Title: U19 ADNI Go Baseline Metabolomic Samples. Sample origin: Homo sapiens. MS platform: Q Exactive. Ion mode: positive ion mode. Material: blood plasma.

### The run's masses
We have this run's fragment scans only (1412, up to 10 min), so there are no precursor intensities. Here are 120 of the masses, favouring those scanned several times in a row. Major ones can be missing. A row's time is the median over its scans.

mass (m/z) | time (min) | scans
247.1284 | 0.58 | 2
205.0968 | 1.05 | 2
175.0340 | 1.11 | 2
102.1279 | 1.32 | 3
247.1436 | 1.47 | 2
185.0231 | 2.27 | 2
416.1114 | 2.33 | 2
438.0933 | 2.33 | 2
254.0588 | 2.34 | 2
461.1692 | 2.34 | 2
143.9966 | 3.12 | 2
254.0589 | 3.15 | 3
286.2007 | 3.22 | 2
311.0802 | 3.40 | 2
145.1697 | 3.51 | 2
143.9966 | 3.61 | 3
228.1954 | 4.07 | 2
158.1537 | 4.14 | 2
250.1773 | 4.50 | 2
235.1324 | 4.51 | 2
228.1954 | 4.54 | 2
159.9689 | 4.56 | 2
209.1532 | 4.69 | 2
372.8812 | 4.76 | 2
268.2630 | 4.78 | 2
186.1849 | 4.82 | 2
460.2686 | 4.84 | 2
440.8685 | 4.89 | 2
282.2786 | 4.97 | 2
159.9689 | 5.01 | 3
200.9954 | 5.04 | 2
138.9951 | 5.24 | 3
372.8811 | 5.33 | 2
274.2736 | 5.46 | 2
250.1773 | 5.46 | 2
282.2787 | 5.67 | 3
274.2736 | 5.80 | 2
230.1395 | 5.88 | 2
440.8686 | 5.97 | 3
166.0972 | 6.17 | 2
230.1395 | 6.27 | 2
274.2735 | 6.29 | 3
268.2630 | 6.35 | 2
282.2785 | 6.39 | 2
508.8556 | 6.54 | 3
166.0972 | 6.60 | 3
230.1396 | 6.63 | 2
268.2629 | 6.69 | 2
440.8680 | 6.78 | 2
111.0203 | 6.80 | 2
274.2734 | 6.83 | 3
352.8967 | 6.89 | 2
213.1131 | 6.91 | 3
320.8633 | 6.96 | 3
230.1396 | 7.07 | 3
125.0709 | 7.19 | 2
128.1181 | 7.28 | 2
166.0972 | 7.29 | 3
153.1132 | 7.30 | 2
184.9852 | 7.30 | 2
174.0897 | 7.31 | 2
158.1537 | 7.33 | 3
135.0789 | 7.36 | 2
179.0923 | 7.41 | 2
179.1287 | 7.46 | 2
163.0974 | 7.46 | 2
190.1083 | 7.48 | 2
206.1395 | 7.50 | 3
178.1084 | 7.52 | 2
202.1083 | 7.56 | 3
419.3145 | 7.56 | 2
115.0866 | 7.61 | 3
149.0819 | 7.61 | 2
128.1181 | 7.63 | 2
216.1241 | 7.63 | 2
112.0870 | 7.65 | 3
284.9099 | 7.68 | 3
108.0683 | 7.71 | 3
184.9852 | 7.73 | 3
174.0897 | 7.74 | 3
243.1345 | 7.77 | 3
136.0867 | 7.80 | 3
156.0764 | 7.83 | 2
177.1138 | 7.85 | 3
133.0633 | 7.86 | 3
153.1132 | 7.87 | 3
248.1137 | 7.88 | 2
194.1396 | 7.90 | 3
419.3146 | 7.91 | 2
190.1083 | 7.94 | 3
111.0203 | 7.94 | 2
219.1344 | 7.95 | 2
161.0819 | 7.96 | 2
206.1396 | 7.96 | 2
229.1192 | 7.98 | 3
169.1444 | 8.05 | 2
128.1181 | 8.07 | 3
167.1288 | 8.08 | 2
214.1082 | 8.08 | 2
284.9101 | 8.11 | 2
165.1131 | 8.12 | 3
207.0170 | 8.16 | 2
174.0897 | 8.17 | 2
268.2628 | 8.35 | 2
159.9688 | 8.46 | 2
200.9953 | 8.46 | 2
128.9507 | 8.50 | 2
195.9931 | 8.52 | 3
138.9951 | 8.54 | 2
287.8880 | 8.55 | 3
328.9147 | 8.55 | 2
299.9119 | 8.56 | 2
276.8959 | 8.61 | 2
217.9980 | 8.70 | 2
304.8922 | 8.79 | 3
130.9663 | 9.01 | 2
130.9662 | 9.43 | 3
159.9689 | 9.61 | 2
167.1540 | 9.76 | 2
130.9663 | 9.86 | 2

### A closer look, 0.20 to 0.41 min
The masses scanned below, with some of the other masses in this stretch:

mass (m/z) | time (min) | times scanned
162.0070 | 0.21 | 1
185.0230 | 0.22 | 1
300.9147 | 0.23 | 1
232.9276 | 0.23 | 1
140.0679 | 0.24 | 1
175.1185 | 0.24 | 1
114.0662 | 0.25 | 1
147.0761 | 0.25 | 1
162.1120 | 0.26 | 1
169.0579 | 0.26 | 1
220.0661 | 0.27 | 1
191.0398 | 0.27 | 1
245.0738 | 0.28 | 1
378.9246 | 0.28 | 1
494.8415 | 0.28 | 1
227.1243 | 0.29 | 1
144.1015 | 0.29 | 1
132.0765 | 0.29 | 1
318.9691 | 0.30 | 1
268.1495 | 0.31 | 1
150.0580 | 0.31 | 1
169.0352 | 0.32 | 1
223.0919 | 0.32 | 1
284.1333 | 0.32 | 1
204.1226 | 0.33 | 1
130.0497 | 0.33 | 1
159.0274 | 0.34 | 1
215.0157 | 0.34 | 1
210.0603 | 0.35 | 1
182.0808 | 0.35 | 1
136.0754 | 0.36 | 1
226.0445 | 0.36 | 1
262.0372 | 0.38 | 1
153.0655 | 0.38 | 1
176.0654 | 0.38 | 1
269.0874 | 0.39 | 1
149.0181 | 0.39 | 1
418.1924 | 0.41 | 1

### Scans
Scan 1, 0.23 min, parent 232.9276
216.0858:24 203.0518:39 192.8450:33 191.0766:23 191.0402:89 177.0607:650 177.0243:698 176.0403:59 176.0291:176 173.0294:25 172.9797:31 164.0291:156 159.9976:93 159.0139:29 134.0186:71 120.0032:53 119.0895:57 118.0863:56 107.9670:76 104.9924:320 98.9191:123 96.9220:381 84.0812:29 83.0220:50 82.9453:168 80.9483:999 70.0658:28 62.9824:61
Reads as inorganic or metal-containing ion. A better scan would help confirm this.

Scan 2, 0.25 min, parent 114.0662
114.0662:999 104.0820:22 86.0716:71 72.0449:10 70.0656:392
Ion formula C4H8N3O+; adduct and structure open.

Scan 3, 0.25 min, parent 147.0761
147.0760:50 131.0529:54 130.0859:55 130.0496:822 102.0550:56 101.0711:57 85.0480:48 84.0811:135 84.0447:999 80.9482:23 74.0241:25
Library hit: Glutamine; C5H10N2O3; [M+H]+; C(CC(N)=O)C(N)C(=O)O. Compound class: Carboxylic acids and derivatives.
Annotated peaks:
84.0447 C4H6NO+
101.0711 C4H9N2O+
102.0550 C4H8NO2+
130.0496 C5H8NO3+
147.0760 C5H11N2O3+ (precursor)

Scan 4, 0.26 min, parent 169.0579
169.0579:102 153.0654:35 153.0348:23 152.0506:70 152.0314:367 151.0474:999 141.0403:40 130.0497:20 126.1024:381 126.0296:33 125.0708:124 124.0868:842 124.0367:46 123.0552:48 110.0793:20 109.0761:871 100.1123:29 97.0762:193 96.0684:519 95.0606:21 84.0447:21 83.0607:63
Comes out with scan 3, and the two masses fit one molecule, C5H10N2O3, as [M+H]+ there and [M+Na]+ here. C5H10N2O3, seen as [M+Na]+; assigned to Glutamine, NC(=O)CCC(N)C(=O)O.

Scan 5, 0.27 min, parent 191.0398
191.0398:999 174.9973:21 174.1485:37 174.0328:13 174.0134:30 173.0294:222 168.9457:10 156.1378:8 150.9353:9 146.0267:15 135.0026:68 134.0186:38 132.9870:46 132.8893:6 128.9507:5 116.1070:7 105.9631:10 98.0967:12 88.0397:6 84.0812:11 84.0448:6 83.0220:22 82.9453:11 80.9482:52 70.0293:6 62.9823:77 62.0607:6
Comes out with scan 3, and the two masses fit one molecule, C5H10N2O3, as [M+H]+ there and [M+2Na-H]+ here. Without that clue: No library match. Formula: undetermined. Neutral losses: NH3 to 174.0134, H2O to 173.0294.

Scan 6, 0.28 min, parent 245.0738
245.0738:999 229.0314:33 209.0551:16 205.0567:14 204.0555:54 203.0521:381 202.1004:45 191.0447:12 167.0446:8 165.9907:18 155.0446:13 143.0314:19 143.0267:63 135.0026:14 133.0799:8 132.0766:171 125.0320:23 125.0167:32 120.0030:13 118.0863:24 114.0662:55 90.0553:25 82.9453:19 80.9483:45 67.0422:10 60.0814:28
Tentative composition C7H14N2NaO6+.

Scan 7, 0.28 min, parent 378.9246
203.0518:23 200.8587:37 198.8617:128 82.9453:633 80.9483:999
Reads as inorganic or metal-containing ion.

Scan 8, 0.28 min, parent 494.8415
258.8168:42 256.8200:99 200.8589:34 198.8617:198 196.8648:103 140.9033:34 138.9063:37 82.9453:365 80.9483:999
Reads as inorganic or metal-containing ion.

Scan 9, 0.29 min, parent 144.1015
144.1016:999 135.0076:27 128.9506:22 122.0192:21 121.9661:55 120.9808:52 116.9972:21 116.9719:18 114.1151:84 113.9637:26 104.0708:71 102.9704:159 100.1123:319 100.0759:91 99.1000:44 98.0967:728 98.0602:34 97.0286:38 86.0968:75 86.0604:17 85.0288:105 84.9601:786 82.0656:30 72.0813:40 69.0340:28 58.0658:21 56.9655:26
Ion formula C7H14NO2+; adduct and structure open. Class: Carboxylic acids and derivatives.
Annotated peaks:
72.0813 C4H10N+
85.0288 C4H5O2+
86.0968 C5H12N+
98.0602 C5H8NO+
98.0967 C6H12N+
100.0759 C5H10NO+
100.1123 C6H14N+
104.0708 C4H10NO2+
144.1016 C7H14NO2+ (precursor)

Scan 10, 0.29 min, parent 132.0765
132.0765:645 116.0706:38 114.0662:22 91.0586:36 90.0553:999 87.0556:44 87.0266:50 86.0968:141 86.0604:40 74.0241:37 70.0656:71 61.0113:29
Likely Creatine, CN(CC(=O)O)C(=N)N (C4H9N3O2, [M+H]+). Class: Carboxylic acids and derivatives.
Chance of each structure for C4H9N3O2 [M+H]+:
Creatine, CN(CC(=O)O)C(=N)N, p=89%
none of these, p=11%
Annotated peaks:
87.0556 C3H7N2O+
90.0553 C3H8NO2+
132.0765 C4H10N3O2+ (precursor)

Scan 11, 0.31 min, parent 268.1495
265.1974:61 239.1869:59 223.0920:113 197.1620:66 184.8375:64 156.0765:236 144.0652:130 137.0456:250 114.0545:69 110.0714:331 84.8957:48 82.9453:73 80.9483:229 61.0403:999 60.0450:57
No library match. Formula: undetermined. Neutral losses: C2H7N to 223.0920. By mass alone: 137.0456 C5H5N4O+, 114.0545 C5H8NO2+, 110.0714 C5H8N3+. Often a marker: 110.0714 (histidine immonium); isomers are possible.

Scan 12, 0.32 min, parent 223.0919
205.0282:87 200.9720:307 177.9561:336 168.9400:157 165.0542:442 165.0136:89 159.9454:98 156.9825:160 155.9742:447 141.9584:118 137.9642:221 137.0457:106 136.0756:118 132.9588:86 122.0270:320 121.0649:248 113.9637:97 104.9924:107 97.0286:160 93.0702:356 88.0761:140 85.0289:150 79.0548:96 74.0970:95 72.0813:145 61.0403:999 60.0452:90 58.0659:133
Tentatively NC(=O)NC1OC(CO)C(O)C(O)C1O (C7H14N2O6, [M+H]+). Some main peaks are unassigned, so the spectrum may be mixed.

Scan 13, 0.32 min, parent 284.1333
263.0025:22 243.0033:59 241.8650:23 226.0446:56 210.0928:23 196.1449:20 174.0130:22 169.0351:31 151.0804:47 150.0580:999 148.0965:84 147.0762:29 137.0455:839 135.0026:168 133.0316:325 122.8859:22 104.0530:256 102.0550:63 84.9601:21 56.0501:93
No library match. Formula: undetermined. By mass alone: 148.0965 C6H14NO3+, 137.0455 C5H5N4O+, 102.0550 C4H8NO2+.

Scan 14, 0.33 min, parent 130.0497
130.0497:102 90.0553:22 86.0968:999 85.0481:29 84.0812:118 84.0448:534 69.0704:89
Elutes with scan 3, and together they fit one molecule, C5H10N2O3, as [M+H]+ there and [M+H-NH3]+ here. So this ion is probably C5H8NO3+.

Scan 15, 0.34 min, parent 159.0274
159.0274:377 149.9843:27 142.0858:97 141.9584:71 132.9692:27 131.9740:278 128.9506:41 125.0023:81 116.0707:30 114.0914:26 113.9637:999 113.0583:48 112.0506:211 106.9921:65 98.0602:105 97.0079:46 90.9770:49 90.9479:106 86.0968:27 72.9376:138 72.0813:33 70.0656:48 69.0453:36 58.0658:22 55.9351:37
Reads as inorganic or metal-containing ion. A better scan would help confirm this.

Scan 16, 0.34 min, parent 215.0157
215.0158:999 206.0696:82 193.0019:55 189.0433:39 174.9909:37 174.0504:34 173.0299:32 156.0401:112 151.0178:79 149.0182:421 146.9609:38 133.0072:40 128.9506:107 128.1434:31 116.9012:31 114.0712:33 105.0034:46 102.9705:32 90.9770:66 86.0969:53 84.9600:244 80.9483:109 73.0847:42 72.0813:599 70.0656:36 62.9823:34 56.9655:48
Tentative composition C6H8NaO7+. A better scan would help confirm this. Some main peaks are unassigned, so the spectrum may be mixed.

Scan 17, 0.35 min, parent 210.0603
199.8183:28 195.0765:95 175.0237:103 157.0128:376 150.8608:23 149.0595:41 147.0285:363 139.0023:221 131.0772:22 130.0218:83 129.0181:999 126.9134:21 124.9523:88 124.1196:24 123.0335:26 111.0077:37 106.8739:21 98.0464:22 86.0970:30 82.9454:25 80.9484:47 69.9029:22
C6H8O7, seen as [M+NH4]+; assigned to Citric acid, O=C(O)CC(O)(CC(=O)O)C(=O)O. Class: Carboxylic acids and derivatives.
Chance of each structure for C6H8O7 [M+NH4]+:
Citric acid, O=C(O)CC(O)(CC(=O)O)C(=O)O, p=91%
none of these, p=9%
Annotated peaks:
129.0181 C5H5O4+
147.0285 C5H7O5+
157.0128 C6H5O5+
175.0237 C6H7O6+

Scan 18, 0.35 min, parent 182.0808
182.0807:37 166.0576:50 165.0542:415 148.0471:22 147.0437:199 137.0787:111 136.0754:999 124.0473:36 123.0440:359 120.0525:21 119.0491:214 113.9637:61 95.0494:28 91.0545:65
Level 2: Tyrosine | C9H11NO3 | [M+H]+ | NC(Cc1ccc(O)cc1)C(=O)O. Compound class: Organic acids and derivatives > Carboxylic acids and derivatives.
Annotated peaks:
91.0545 C7H7+
95.0494 C6H7O+
119.0491 C8H7O+
123.0440 C7H7O2+
136.0754 C8H10NO+
147.0437 C9H7O2+
165.0542 C9H9O3+
182.0807 C9H12NO3+ (precursor)

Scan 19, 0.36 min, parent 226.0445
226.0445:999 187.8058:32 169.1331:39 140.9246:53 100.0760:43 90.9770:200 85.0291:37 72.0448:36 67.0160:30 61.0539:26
Comes out with scan 18, and the two masses fit one molecule, C9H11NO3, as [M+H]+ there and [M+2Na-H]+ here. Going by this scan only: Reads as inorganic or metal-containing ion. A better scan would help confirm this.

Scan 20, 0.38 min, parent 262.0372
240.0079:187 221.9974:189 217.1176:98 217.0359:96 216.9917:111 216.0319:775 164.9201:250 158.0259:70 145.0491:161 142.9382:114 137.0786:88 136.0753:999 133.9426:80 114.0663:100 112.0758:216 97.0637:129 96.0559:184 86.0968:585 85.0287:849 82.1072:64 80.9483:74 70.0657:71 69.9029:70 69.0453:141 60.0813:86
Tentatively tyrosine O-sulfate, NC(Cc1ccc(OS(=O)(=O)O)cc1)C(=O)O (C9H11NO6S, [M+H]+). Class: Carboxylic acids and derivatives.
Chance of each structure for C9H11NO6S [M+H]+:
tyrosine O-sulfate, NC(Cc1ccc(OS(=O)(=O)O)cc1)C(=O)O, p=62%
N-sulfotyrosine, O=C(O)C(Cc1ccc(O)cc1)NS(=O)(=O)O, p=8%
none of these, p=30%
Annotated peaks:
70.0657 C4H8N+
85.0287 C4H5O2+
112.0758 C6H10NO+
136.0753 C8H10NO+
145.0491 C6H9O4+
216.0319 C8H10NO4S+

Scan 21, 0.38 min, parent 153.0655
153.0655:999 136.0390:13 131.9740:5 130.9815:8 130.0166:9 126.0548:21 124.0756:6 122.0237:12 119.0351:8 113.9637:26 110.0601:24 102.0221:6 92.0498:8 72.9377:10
Ion formula C7H9N2O2+; adduct and structure open. Class: Pyridines and derivatives.
Annotated peaks:
92.0498 C6H6N+
110.0601 C6H8NO+
122.0237 C6H4NO2+
126.0548 C6H8NO2+
136.0390 C7H6NO2+
153.0655 C7H9N2O2+ (precursor)

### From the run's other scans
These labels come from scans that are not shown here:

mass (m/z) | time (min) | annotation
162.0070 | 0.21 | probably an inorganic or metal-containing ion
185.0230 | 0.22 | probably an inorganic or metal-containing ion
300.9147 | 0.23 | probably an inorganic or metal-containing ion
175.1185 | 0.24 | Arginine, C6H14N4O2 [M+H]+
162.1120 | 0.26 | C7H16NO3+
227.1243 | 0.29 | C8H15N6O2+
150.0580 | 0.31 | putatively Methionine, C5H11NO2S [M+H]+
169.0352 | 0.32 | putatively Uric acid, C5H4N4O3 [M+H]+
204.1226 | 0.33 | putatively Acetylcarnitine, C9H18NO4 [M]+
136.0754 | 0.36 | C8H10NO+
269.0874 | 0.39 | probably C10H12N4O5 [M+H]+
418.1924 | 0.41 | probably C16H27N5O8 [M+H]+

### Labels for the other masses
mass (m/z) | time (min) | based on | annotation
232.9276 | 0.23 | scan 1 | probably an inorganic or metal-containing ion
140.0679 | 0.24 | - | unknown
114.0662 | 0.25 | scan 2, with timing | probably [M+H-H2O]+ of the molecule that gives 132.0765 (likely Creatine)
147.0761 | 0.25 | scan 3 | putatively Glutamine, C5H10N2O3 [M+H]+
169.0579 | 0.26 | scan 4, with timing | probably [M+Na]+ of the molecule that gives 147.0761 (putatively Glutamine)
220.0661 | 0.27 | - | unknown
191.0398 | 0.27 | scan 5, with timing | probably [M+2Na-H]+ of the molecule that gives 147.0761 (putatively Glutamine)
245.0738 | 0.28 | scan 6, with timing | probably [M+Na]+ of the molecule that gives 223.0919 (tentatively NC(=O)NC1OC(CO)C(O)C(O)C1O)
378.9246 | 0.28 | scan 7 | probably an inorganic or metal-containing ion
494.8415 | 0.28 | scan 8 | probably an inorganic or metal-containing ion
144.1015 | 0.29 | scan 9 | C7H14NO2+
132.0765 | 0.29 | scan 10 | likely Creatine, C4H9N3O2 [M+H]+
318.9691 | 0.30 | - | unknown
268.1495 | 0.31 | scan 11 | unknown
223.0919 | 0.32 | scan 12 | tentatively NC(=O)NC1OC(CO)C(O)C(O)C1O, C7H14N2O6 [M+H]+ (the spectrum may be mixed)
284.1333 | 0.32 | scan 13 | unknown
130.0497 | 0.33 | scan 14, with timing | probably [M+H-NH3]+ of the molecule that gives 147.0761 (putatively Glutamine)
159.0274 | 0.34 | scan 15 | probably an inorganic or metal-containing ion
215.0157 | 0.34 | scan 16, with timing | probably [M+Na]+ of the molecule that gives 210.0603 (Citric acid)
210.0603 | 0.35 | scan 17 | Citric acid, C6H8O7 [M+NH4]+
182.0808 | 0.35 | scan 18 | putatively Tyrosine, C9H11NO3 [M+H]+
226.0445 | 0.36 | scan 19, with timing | probably [M+2Na-H]+ of the molecule that gives 182.0808 (putatively Tyrosine)
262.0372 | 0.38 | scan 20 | tentatively tyrosine O-sulfate, C9H11NO6S [M+H]+
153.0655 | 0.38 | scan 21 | C7H9N2O2+
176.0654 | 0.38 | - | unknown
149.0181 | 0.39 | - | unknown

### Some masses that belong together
- At 0.25 min, 4 masses probably come from one molecule, putatively Glutamine (C5H10N2O3): 147.0761 [M+H]+, 169.0579 [M+Na]+, 191.0398 [M+2Na-H]+ and 130.0497 [M+H-NH3]+.
- At 0.29 min, 2 masses probably come from one molecule, likely Creatine (C4H9N3O2): 132.0765 [M+H]+ and 114.0662 [M+H-H2O]+.
- At 0.32 min, 2 masses probably come from one molecule, tentatively NC(=O)NC1OC(CO)C(O)C(O)C1O (C7H14N2O6): 223.0919 [M+H]+ and 245.0738 [M+Na]+.
- At 0.35 min, 2 masses probably come from one molecule, Citric acid (C6H8O7): 210.0603 [M+NH4]+ and 215.0157 [M+Na]+.
- At 0.35 min, 2 masses probably come from one molecule, putatively Tyrosine (C9H11NO3): 182.0808 [M+H]+ and 226.0445 [M+2Na-H]+.